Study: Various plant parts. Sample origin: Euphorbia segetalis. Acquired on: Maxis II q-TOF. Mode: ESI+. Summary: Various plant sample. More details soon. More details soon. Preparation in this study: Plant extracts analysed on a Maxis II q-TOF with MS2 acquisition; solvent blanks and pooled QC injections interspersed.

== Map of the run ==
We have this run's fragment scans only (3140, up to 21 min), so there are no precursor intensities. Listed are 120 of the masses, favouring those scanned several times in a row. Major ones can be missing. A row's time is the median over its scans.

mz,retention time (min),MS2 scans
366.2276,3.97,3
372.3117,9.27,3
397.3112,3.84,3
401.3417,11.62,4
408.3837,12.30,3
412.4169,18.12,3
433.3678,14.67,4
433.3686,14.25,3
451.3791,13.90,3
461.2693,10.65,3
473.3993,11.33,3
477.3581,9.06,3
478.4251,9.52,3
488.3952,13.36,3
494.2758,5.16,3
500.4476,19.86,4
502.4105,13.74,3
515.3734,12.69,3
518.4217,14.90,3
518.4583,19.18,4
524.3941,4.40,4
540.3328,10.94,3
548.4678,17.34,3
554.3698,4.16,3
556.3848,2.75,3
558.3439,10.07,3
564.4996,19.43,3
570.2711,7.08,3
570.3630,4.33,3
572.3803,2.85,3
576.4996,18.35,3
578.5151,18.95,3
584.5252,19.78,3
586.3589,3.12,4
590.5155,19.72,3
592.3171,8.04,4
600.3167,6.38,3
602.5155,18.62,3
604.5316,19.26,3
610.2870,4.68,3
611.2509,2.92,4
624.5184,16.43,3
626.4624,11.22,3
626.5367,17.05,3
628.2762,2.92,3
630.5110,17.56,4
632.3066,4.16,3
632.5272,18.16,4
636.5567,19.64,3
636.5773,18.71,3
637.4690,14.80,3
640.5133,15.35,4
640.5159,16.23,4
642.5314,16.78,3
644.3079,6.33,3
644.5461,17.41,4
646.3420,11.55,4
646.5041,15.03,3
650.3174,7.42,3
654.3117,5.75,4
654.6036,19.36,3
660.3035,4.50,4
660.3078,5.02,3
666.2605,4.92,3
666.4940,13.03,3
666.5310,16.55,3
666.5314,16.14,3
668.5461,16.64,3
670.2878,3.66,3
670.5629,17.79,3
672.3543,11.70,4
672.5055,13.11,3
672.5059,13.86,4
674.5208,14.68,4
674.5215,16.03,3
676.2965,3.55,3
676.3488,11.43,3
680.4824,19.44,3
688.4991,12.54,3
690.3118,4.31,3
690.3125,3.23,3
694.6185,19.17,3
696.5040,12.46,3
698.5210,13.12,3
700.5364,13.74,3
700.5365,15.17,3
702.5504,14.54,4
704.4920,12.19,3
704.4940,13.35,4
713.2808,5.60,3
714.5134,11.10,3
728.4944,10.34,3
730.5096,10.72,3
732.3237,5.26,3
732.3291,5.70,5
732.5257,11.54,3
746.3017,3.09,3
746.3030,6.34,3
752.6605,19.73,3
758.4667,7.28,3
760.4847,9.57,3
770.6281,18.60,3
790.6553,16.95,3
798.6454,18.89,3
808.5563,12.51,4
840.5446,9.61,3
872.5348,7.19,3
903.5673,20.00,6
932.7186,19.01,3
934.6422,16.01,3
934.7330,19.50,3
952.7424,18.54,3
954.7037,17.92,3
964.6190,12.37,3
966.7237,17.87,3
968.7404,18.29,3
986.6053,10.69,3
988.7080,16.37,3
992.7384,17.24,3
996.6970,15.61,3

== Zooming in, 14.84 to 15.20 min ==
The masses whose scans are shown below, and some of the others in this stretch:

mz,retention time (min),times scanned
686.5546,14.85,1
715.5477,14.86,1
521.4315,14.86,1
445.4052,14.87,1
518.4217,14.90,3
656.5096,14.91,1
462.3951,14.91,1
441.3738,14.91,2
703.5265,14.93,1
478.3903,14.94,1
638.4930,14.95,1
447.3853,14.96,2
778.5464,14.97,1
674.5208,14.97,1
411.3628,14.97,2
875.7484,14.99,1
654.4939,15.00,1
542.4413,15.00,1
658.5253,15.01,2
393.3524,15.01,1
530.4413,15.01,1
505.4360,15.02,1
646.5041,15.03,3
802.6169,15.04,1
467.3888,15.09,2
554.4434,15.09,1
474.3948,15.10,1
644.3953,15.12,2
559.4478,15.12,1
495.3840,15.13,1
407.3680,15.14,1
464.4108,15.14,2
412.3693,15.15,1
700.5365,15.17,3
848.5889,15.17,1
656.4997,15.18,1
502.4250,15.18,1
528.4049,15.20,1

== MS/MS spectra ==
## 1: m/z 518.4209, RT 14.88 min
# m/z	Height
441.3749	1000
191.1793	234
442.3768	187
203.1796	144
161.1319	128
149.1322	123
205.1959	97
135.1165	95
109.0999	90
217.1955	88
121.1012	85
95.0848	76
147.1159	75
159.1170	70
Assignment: Fragments: 203.1796 C15H23+, 191.1793 C14H23+, 161.1319 C12H17+. C32H56NO4+; most likely C32H52O4 as [M+NH4]+. No structure assigned.

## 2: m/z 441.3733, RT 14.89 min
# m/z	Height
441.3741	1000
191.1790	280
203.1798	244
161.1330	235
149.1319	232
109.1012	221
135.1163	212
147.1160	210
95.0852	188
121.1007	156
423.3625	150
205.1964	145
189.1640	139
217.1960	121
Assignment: Peaks explained: 203.1798 C15H23+, 191.1790 C14H23+. Ion formula C30H49O2+; adduct and structure open. Confidence 1.00. Likely class: Prenol lipids.

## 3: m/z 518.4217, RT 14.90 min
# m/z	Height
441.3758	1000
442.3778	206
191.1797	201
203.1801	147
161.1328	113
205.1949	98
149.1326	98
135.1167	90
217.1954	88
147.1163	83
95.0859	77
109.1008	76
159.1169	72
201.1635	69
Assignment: Assigned product ions: 205.1949 C15H25+, 191.1797 C14H23+, 161.1328 C12H17+. C32H56NO4+; most likely C32H52O4 as [M+NH4]+. No structure assigned.

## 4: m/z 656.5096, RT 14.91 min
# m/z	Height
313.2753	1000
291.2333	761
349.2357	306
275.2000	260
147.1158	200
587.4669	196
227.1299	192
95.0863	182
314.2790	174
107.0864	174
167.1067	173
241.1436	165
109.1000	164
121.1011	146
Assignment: Fragments: 349.2357 C21H33O4+, 275.2000 C18H27O2+, 147.1158 C11H15+. Tentative composition C37H70NO8+. Confidence 0.78.

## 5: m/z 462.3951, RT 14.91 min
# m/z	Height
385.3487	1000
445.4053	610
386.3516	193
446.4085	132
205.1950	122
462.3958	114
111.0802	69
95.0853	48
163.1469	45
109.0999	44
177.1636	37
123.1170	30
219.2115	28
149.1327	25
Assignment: Tentative composition C29H52NO3+. A better scan would help confirm this.

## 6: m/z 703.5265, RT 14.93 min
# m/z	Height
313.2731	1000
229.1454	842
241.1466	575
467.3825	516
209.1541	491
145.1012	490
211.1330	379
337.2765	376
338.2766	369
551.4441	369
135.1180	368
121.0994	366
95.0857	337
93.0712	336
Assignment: Small ions: 145.1012 C11H13+, 95.0857 C7H11+. No confident formula. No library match.

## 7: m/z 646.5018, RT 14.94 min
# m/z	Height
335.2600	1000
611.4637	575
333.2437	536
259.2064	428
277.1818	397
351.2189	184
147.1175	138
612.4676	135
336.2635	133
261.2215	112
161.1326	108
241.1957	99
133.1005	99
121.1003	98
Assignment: Mass differences fit H2O + NH3 to 611.4637. Tentative composition C39H68NO6+. Confidence 0.79.

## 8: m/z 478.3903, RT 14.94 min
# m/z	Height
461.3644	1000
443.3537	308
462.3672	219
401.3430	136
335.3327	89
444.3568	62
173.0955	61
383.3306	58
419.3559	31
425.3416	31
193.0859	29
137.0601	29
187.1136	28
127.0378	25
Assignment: Tentative composition C29H52NO4+. This ion alone may not settle the call.

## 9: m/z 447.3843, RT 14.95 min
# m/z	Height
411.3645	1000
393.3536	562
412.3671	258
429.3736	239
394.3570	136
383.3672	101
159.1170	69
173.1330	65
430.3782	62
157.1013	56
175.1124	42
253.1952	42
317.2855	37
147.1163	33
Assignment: Mass differences fit H2O to 429.3736, CH2O2 + H2O to 383.3672. Assigned ions: 429.3736 C29H49O2+, 383.3672 C28H47+, 159.1170 C12H15+. C29H51O3+; most likely C29H50O3 as [M+H]+. No structure assigned.

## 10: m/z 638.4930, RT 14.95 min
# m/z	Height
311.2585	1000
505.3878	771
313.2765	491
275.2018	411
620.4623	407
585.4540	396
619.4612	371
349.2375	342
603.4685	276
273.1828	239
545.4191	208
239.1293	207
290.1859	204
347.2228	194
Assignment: No confident formula. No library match.

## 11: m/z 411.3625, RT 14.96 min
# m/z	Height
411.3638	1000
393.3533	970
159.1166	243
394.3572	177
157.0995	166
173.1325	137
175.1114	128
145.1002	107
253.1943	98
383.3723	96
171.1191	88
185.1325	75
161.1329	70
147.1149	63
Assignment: Small ions: 173.1325 C13H17+, 159.1166 C12H15+, 145.1002 C11H13+. No confident formula. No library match.

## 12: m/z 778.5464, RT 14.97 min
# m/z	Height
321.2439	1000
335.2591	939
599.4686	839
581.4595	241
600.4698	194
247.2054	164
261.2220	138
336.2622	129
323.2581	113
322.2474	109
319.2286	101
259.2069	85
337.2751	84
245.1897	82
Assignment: Assigned ions: 581.4595 C31H65O9+, 323.2581 C20H35O3+, 247.2054 C17H27O+, 245.1897 C17H25O+. Formula only (level 4): ion C44H76NO10+; adduct uncertain.

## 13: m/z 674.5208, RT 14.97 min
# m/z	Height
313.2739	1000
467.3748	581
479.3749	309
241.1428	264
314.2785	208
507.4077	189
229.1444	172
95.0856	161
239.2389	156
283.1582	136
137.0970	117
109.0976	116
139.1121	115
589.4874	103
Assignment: Tentative composition C37H72NO9+. This ion alone may not settle the call.

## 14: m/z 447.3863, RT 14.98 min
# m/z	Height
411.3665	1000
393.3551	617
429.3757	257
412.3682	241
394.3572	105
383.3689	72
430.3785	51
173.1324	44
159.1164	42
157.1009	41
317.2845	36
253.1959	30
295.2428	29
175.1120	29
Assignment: Mass differences fit H2O to 429.3757. Candidate ion formulas, none certain: C26H55O3S+ 0.17. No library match.

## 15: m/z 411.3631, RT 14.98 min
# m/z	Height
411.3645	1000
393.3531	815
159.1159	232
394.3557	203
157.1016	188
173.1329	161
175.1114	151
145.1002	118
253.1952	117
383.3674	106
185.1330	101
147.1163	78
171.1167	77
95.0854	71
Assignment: Mass differences fit CO to 383.3674. Small ions: 171.1167 C13H15+, 159.1159 C12H15+, 147.1163 C11H15+, 145.1002 C11H13+, 95.0854 C7H11+. No confident formula. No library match.

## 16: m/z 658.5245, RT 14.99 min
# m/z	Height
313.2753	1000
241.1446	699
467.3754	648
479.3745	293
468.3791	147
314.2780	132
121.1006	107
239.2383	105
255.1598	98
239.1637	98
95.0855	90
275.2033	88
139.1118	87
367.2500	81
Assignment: Fragment formulas: 239.1637 C14H23O3+, 139.1118 C9H15O+, 95.0855 C7H11+. Ion formula C37H72NO8+; adduct and structure open. Confidence 0.97.

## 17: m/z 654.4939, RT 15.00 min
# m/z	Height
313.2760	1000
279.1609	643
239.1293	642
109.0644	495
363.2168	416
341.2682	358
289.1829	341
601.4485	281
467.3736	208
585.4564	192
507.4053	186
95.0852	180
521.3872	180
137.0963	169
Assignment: Tentative composition C37H68NO8+. A better scan would help confirm this. Confidence 0.73.

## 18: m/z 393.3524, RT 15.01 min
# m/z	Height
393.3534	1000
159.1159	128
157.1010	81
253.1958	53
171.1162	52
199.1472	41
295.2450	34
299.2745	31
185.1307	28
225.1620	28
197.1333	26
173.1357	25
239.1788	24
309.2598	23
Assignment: Small ions: 171.1162 C13H15+, 159.1159 C12H15+, 157.1010 C12H13+. No confident formula. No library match.

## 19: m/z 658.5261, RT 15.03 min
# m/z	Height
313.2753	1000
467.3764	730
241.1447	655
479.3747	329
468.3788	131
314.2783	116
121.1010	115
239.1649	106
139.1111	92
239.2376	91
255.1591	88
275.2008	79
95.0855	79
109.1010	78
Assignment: Fragments: 275.2008 C18H27O2+, 255.1591 C14H23O4+, 139.1111 C9H15O+. Ion formula C37H72NO8+; adduct and structure open. Confidence 0.97.

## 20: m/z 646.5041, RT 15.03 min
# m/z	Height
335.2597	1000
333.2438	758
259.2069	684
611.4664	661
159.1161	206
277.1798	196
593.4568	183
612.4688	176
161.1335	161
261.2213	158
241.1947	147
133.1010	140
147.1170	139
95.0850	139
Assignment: Mass differences fit H2O + NH3 to 611.4664. Fragment formulas: 611.4664 C39H63O5+, 277.1798 C17H25O3+, 159.1161 C12H15+. Tentative composition C39H68NO6+. Confidence 0.79.

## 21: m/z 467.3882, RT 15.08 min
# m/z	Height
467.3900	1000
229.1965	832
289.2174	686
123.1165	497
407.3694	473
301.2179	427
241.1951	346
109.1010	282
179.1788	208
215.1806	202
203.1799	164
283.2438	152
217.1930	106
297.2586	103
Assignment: Ion formula C32H51O2+; adduct and structure open. A better scan would help confirm this.

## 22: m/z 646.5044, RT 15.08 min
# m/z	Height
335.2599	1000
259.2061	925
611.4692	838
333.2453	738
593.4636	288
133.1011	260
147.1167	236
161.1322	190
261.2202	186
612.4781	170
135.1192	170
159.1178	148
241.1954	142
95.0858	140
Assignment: Assigned ions: 259.2061 C18H27O+, 161.1322 C12H17+, 147.1167 C11H15+. Tentative composition C39H68NO6+. Confidence 0.79.

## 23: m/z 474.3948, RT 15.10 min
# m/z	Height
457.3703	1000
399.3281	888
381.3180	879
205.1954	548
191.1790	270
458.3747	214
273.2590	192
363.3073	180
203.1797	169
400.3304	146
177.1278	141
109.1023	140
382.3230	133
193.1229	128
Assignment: Ion formula C30H52NO3+; adduct and structure open. A better scan would help confirm this.

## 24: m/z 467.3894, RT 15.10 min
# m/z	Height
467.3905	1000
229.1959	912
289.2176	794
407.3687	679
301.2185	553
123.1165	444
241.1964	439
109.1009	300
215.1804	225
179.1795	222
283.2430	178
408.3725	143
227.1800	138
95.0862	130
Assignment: Small ions: 123.1165 C9H15+, 109.1009 C8H13+. No confident formula. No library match.

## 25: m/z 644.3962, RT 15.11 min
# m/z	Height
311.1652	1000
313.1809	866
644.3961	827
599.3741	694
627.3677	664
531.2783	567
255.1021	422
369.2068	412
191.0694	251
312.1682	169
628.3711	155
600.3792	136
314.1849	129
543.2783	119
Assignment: Assigned product ions: 627.3677 C40H51O6+, 599.3741 C39H51O5+, 369.2068 C23H29O4+, 255.1021 C16H15O3+. Ion formula C40H54NO6+; adduct and structure open. Confidence 0.94.

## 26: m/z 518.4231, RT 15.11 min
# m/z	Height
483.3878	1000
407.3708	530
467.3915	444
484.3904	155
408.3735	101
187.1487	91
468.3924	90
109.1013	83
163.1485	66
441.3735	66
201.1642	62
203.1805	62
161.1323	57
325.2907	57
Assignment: Assigned ions: 187.1487 C14H19+, 109.1013 C8H13+. C32H56NO4+; most likely C32H52O4 as [M+NH4]+. No structure assigned.

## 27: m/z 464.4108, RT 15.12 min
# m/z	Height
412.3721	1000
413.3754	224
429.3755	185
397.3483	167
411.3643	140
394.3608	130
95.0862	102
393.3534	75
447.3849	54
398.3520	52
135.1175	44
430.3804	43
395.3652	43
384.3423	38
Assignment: Ion formula C29H54NO3+; adduct and structure open. A better scan would help confirm this.

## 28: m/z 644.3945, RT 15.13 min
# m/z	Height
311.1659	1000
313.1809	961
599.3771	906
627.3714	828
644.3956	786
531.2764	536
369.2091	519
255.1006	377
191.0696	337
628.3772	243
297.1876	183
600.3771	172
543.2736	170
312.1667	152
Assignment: Assigned product ions: 543.2736 C34H39O6+, 255.1006 C16H15O3+, 191.0696 C11H11O3+. Ion formula C40H54NO6+; adduct and structure open. Confidence 0.94.

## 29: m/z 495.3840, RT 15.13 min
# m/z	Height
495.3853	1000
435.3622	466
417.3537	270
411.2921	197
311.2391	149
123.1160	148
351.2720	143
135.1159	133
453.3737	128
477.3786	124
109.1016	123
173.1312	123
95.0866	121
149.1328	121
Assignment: Mass differences fit C2H4O2 to 435.3622. Small ions: 173.1312 C13H17+, 149.1328 C11H17+, 135.1159 C10H15+, 123.1160 C9H15+, 109.1016 C8H13+. No confident formula. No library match.

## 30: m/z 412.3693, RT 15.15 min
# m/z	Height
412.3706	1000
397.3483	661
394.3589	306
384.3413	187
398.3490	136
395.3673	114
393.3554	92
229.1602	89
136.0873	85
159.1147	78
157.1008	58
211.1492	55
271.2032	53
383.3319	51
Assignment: Small ions: 157.1008 C12H13+. No confident formula. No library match.

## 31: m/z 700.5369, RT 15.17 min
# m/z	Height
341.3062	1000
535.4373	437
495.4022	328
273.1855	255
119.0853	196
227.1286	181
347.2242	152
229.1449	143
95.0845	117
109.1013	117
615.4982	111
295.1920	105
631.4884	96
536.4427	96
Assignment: Small ions: 119.0853 C9H11+, 109.1013 C8H13+. No confident formula. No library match.

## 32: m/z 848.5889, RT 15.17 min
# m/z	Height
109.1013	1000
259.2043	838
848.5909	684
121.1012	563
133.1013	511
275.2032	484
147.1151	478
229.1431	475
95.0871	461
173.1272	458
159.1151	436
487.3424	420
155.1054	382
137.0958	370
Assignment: Small ions: 137.0958 C9H13O+, 109.1013 C8H13+. No confident formula. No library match.

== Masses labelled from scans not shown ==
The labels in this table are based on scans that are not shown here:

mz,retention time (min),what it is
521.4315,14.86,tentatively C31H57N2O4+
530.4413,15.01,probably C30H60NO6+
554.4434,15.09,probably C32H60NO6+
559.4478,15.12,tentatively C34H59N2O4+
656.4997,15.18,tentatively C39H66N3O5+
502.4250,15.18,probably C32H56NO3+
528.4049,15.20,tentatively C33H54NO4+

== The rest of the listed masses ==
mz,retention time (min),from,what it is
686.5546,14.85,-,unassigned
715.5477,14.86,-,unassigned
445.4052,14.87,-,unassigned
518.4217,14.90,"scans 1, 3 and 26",probably C32H52O4 [M+NH4]+
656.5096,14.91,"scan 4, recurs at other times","tentatively C37H70NO8+ (perhaps background, or a peak's tail)"
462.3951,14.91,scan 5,tentatively C29H52NO3+
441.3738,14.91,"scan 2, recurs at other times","C30H49O2+ (perhaps background, or a peak's tail)"
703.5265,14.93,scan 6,unassigned
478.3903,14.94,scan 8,tentatively C29H52NO4+
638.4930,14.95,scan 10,unassigned
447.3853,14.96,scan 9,probably C29H50O3 [M+H]+
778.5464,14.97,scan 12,C44H76NO10+
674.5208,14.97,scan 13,tentatively C37H72NO9+
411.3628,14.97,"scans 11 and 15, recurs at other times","unassigned (perhaps background, or a peak's tail)"
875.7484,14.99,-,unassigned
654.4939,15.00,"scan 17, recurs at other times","tentatively C37H68NO8+ (perhaps background, or a peak's tail)"
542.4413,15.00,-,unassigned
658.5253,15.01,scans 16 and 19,C37H72NO8+
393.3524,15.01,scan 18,unassigned
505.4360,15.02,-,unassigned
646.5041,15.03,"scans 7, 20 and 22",tentatively C39H68NO6+
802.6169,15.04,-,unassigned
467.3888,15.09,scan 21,probably C32H51O2+
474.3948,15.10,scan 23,probably C30H52NO3+
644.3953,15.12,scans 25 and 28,C40H54NO6+
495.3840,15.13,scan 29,unassigned
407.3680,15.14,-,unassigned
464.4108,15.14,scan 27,probably C29H54NO3+
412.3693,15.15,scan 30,unassigned
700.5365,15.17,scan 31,unassigned
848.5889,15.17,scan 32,unassigned